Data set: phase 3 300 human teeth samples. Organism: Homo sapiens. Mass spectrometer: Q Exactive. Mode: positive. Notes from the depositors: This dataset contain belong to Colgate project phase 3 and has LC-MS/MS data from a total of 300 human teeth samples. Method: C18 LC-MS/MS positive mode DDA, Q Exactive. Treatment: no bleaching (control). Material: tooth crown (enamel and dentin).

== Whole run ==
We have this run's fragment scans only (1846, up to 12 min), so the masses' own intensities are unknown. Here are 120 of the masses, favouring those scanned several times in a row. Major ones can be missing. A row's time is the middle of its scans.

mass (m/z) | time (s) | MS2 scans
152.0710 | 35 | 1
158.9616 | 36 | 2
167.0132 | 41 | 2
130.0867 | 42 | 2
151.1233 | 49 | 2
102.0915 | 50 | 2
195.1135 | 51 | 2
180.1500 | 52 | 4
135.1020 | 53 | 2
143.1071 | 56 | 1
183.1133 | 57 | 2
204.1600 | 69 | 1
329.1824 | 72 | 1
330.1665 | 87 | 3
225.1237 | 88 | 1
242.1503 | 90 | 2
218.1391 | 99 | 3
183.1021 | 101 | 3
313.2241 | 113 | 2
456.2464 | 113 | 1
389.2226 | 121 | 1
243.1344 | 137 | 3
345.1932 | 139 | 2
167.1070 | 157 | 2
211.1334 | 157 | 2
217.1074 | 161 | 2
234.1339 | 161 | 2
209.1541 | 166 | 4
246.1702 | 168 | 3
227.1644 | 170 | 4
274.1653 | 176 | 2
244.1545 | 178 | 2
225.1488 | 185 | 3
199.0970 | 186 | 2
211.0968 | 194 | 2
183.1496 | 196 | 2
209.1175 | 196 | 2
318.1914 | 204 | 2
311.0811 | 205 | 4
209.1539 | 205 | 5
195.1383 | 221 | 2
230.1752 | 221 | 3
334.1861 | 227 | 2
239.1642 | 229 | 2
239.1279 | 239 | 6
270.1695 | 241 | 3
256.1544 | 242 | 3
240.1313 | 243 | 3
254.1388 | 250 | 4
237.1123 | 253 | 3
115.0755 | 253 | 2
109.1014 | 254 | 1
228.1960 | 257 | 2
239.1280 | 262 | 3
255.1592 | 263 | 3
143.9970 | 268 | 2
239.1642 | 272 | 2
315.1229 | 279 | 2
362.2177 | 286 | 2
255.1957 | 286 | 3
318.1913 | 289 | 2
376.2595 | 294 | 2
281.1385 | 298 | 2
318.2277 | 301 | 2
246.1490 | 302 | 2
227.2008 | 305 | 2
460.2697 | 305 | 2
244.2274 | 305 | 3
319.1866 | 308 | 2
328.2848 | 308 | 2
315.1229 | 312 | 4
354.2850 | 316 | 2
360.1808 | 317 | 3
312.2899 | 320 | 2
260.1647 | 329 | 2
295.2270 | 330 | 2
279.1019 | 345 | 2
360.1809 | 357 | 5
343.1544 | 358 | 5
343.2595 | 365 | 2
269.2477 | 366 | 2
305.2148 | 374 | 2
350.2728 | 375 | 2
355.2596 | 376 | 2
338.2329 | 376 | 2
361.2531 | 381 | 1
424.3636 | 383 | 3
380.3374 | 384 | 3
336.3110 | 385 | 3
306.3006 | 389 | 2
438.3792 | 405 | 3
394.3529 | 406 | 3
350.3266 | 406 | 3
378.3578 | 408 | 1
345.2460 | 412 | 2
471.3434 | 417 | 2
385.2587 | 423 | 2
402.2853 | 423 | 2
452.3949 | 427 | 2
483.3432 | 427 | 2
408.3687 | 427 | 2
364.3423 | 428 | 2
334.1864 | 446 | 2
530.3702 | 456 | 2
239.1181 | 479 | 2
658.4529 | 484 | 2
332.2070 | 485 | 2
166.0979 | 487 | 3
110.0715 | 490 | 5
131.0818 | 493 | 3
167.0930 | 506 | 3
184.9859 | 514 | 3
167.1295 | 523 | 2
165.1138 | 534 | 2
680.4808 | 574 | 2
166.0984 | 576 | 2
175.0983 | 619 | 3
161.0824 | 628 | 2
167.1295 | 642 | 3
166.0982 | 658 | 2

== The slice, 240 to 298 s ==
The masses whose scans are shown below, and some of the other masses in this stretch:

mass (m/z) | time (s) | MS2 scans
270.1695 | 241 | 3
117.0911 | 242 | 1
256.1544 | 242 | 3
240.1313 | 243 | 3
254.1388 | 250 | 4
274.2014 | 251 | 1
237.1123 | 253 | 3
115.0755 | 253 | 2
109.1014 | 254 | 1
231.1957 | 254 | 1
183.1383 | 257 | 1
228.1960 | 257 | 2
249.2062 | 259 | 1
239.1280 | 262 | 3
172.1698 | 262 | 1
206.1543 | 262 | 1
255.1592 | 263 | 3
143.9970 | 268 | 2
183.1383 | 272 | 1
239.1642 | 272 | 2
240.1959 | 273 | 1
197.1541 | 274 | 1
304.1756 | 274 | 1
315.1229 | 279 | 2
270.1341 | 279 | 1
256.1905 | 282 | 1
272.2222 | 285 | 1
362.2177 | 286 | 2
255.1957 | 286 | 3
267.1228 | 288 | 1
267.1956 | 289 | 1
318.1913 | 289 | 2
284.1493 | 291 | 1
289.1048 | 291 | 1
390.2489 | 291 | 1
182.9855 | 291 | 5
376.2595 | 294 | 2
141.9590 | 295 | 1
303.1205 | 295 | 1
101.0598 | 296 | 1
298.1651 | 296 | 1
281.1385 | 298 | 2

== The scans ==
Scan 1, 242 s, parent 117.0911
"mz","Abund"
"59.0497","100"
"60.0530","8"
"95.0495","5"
Ion formula C6H13O2+; adduct and structure open.
Annotated peaks: 59.0497 = C3H7O+ (C3H6O lost)

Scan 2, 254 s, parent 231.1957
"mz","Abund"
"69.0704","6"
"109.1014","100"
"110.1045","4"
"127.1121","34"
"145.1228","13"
C13H27O3+; most likely C13H26O3 as [M+H]+. No structure assigned. Class: Fatty Acyls.
Annotated peaks: 145.1228 = C8H17O2+ (C5H10O lost); 127.1121 = C8H15O+; 109.1014 = C8H13+; 69.0704 = C5H9+

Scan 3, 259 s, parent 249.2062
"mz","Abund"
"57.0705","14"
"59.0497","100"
C13H29O4+; most likely C13H28O4 as [M+H]+. No structure assigned. Class: Organooxygen compounds.
Candidates for C13H28O4 [M+H]+, with the chance of each: Tri(propylene glycol) butyl ether, CCCCOCC(C)OCC(C)OCC(C)O, p=11%; 2-[2-(2-butoxypropoxy)propoxy]propan-1-ol, CCCCOC(C)COC(C)COC(C)CO, p=4%; 3-[3-(3-butoxypropoxy)propoxy]propan-1-ol, CCCCOCCCOCCCOCCCO, p=3%; other, p=82%
Annotated peaks: 59.0497 = C3H7O+; 57.0705 = C4H9+

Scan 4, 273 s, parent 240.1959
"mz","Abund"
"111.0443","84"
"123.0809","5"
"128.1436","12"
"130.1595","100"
C14H26NO2+; most likely C14H25NO2 as [M+H]+. No structure assigned.
Candidates for C14H25NO2 [M+H]+, with the chance of each: [5-[(octylamino)methyl]furan-2-yl]methanol, CCCCCCCCNCc1ccc(CO)o1, p=45%; [5-[(dibutylamino)methyl]furan-2-yl]methanol, CCCCN(CCCC)Cc1ccc(CO)o1, p=24%; [5-[[bis(2-methylpropyl)amino]methyl]furan-2-yl]methanol, CC(C)CN(Cc1ccc(CO)o1)CC(C)C, p=4%; other, p=27%
Annotated peaks: 130.1595 = C8H20N+; 128.1436 = C8H18N+; 123.0809 = C8H11O+; 111.0443 = C6H7O2+

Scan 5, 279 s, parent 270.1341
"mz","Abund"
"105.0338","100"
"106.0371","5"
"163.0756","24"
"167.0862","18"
C13H20NO5+; most likely C13H16O5 as [M+NH4]+. No structure assigned. Class: Benzene and substituted derivatives.
Annotated peaks: 163.0756 = C10H11O2+; 105.0338 = C7H5O+

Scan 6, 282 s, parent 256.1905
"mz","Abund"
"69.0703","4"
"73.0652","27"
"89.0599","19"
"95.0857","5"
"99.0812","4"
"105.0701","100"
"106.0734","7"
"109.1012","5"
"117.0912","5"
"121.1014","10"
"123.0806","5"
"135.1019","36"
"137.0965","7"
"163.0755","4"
C14H26NO3+; most likely C14H22O3 as [M+NH4]+. No structure assigned. Class: Benzene and substituted derivatives.
Candidates for C14H22O3 [M+NH4]+, with the chance of each: CCOCCOCCOC(C)c1ccccc1 (in silico), p=15%; other, p=85%
Annotated peaks: 137.0965 = C9H13O+; 135.1019 = C6H15O3+; 123.0806 = C8H11O+; 121.1014 = C9H13+; 117.0912 = C6H13O2+; 109.1012 = C8H13+; 105.0701 = C8H9+; 99.0812 = C6H11O+; 95.0857 = C7H11+; 73.0652 = C4H9O+; 69.0703 = C5H9+

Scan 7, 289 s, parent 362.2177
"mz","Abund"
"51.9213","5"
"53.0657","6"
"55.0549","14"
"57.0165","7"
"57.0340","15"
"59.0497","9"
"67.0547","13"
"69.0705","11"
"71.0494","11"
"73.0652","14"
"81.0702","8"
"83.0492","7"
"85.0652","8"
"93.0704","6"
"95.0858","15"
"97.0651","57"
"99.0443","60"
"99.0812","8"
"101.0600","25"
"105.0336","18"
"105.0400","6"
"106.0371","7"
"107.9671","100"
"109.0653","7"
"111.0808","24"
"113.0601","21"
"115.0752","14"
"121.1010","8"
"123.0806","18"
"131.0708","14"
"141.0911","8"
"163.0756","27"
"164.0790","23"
Best ion formula, uncertain: C17H32NO7+.
Annotated peaks: 163.0756 = C10H11O2+; 141.0911 = C8H13O2+; 131.0708 = C6H11O3+; 123.0806 = C8H11O+; 121.1010 = C9H13+; 115.0752 = C6H11O2+; 113.0601 = C6H9O2+; 111.0808 = C7H11O+; 109.0653 = C7H9O+; 105.0336 = C7H5O+; 101.0600 = C5H9O2+; 99.0812 = C6H11O+; 99.0443 = C5H7O2+; 97.0651 = C6H9O+; 95.0858 = C7H11+; 93.0704 = C7H9+; 85.0652 = C5H9O+; 83.0492 = C5H7O+; 81.0702 = C6H9+; 73.0652 = C4H9O+; 71.0494 = C4H7O+; 69.0705 = C5H9+; 67.0547 = C5H7+; 59.0497 = C3H7O+; 57.0340 = C3H5O+; 55.0549 = C4H7+

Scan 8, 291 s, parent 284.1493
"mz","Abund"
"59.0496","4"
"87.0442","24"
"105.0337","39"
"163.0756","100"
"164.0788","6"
Best ion formula, uncertain: C14H22NO5+. The call may need more than this one scan.
Candidates for C14H22NO5 [M]+, with the chance of each: COc1cc(C(=O)OCC[N+](C)(C)C)cc(OC)c1O (in silico), p=13%; other, p=87%
Annotated peaks: 163.0756 = C10H11O2+; 105.0337 = C7H5O+; 87.0442 = C4H7O2+; 59.0496 = C3H7O+

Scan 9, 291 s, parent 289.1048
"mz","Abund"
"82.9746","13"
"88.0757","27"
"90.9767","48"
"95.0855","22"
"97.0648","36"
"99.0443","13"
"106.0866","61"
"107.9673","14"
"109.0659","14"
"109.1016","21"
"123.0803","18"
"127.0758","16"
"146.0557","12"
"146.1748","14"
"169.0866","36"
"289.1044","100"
Fragments with one fitting formula: 127.0758 C7H11O2+, 109.1016 C8H13+, 109.0659 C7H9O+, 106.0866 C4H12NO2+, 95.0855 C7H11+, 88.0757 C4H10NO+. No formula scored well. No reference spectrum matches.

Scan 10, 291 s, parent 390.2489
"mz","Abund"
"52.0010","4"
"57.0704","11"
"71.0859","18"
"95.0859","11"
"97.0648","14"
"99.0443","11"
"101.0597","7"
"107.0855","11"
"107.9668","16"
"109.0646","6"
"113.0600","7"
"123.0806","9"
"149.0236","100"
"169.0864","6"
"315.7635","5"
Best ion formula, uncertain: C19H36NO7+. A better scan would help confirm this.
Annotated peaks: 169.0864 = C9H13O3+; 149.0236 = C8H5O3+; 123.0806 = C8H11O+; 113.0600 = C6H9O2+; 109.0646 = C7H9O+; 107.0855 = C8H11+; 101.0597 = C5H9O2+; 99.0443 = C5H7O2+; 97.0648 = C6H9O+; 95.0859 = C7H11+; 71.0859 = C5H11+; 57.0704 = C4H9+

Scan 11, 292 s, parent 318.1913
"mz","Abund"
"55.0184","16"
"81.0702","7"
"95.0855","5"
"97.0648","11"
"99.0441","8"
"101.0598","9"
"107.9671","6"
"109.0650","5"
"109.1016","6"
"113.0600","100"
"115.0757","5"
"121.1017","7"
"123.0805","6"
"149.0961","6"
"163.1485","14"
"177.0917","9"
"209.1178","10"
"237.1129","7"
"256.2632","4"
C15H28NO6+; most likely C15H24O6 as [M+NH4]+. No structure assigned.
Annotated peaks: 237.1129 = C13H17O4+; 209.1178 = C12H17O3+; 163.1485 = C12H19+; 149.0961 = C10H13O+; 123.0805 = C8H11O+; 121.1017 = C9H13+; 115.0757 = C6H11O2+; 113.0600 = C6H9O2+; 109.1016 = C8H13+; 109.0650 = C7H9O+; 101.0598 = C5H9O2+; 99.0441 = C5H7O2+; 97.0648 = C6H9O+; 95.0855 = C7H11+; 81.0702 = C6H9+; 55.0184 = C3H3O+

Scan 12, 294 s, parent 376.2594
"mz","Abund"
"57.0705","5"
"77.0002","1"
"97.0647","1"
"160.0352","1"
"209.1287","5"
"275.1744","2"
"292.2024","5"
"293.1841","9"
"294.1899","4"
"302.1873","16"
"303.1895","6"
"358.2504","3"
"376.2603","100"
Likely CC(C)(C)C(=O)Nc1cc(NC(=O)C(C)(C)C)cc(NC(=O)C(C)(C)C)c1 (C21H33N3O3, [M+H]+). Class: Benzene and substituted derivatives.
Candidates for C21H33N3O3 [M+H]+, with the chance of each: CC(C)(C)C(=O)Nc1cc(NC(=O)C(C)(C)C)cc(NC(=O)C(C)(C)C)c1, p=76%; other, p=24%
Annotated peaks: 376.2603 = precursor; 358.2504 = C21H32N3O2+ (H2O lost); 302.1873 = C17H24N3O2+ (C4H10O lost); 292.2024 = C16H26N3O2+ (piece *Nc1cc(NC(=O)C(C)(C)C)cc(NC(=O)C(C)(C)C)c1); 209.1287 = C11H17N2O2+; 97.0647 = C6H9O+; 57.0705 = C4H9+ (piece *C(C)(C)C)

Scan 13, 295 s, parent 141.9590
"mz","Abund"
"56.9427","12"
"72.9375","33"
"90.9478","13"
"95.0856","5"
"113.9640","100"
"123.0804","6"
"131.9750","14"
Likely inorganic or metal-containing ion.

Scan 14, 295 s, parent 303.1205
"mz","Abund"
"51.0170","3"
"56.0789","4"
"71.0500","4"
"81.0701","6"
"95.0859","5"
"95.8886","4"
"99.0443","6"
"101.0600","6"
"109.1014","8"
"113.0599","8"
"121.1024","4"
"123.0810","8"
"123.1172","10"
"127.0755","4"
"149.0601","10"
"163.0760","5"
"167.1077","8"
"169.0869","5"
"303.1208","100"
Best ion formula, uncertain: C15H20NaO5+.
Candidates for C15H20O5 [M+Na]+, with the chance of each: 7-(3,4-dimethoxyphenyl)-7-oxoheptanoic acid, COc1ccc(C(=O)CCCCCC(=O)O)cc1OC, p=14%; 7-(2,3-dimethoxyphenyl)-7-oxoheptanoic acid, COc1cccc(C(=O)CCCCCC(=O)O)c1OC, p=4%; other, p=82%
Annotated peaks: 303.1208 = precursor; 169.0869 = C9H13O3+; 167.1077 = C10H15O2+; 163.0760 = C10H11O2+; 149.0601 = C9H9O2+; 127.0755 = C7H11O2+; 123.1172 = C9H15+; 123.0810 = C8H11O+; 121.1024 = C9H13+; 113.0599 = C6H9O2+; 109.1014 = C8H13+; 101.0600 = C5H9O2+; 99.0443 = C5H7O2+; 95.0859 = C7H11+; 81.0701 = C6H9+; 71.0500 = C4H7O+

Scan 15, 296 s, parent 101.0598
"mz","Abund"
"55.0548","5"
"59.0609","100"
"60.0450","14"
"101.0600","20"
Ion formula C5H9O2+; adduct and structure open. Much of the strong signal is not assigned to this ion.

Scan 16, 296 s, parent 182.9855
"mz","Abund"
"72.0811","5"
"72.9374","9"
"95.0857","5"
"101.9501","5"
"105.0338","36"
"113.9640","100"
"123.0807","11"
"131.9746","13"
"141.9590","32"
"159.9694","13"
Likely inorganic or metal-containing ion.

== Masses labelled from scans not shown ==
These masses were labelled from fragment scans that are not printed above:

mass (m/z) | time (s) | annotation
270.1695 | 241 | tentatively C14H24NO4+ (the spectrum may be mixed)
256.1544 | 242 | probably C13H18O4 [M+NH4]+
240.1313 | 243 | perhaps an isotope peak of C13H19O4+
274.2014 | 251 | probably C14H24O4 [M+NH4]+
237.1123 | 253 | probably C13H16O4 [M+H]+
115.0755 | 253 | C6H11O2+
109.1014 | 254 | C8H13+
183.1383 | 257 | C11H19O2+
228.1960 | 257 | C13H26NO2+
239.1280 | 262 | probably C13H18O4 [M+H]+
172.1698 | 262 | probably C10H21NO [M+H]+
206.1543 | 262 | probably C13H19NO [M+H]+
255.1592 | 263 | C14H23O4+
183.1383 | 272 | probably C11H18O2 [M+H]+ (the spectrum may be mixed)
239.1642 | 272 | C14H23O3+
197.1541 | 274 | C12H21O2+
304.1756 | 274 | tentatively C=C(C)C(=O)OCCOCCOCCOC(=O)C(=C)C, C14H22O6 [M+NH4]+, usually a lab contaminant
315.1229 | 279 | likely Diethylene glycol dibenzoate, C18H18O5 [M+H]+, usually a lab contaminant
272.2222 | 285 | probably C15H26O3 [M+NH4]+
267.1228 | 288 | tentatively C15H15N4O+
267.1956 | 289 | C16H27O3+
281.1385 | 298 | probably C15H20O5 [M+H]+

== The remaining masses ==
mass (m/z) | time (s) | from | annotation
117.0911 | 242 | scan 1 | C6H13O2+
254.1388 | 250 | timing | probably [M+NH4]+ of the molecule that gives 237.1123 (C13H16O4)
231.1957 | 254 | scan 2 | probably C13H26O3 [M+H]+
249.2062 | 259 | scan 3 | probably C13H28O4 [M+H]+
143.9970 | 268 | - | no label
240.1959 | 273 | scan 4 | probably C14H25NO2 [M+H]+
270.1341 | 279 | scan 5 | probably C13H16O5 [M+NH4]+
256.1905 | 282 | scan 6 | probably C14H22O3 [M+NH4]+
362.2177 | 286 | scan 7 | tentatively C17H32NO7+
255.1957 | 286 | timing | probably [M+H]+ of the molecule that gives 272.2222 (C15H26O3)
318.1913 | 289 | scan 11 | probably C15H24O6 [M+NH4]+
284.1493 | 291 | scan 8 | tentatively C14H22NO5+
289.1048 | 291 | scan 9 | no label
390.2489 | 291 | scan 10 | tentatively C19H36NO7+
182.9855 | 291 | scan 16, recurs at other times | probably an inorganic or metal-containing ion (perhaps background, or a peak's tail)
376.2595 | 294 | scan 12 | likely CC(C)(C)C(=O)Nc1cc(NC(=O)C(C)(C)C)cc(NC(=O)C(C)(C)C)c1, C21H33N3O3 [M+H]+, usually a lab contaminant
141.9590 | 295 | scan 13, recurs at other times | probably an inorganic or metal-containing ion (perhaps background, or a peak's tail)
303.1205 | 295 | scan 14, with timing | probably [M+Na]+ of the molecule that gives 281.1385 (C15H20O5)
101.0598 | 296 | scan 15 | probably C5H9O2+ (the spectrum may be mixed)
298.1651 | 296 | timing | probably [M+NH4]+ of the molecule that gives 281.1385 (C15H20O5)

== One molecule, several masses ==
- At 253 s, 2 masses probably come from one molecule, C13H16O4: 237.1123 [M+H]+ and 254.1388 [M+NH4]+.
- At 285 s, 2 masses probably come from one molecule, C15H26O3: 272.2222 [M+NH4]+ and 255.1957 [M+H]+.
- At 298 s, 3 masses probably come from one molecule, C15H20O5: 281.1385 [M+H]+, 303.1205 [M+Na]+ and 298.1651 [M+NH4]+.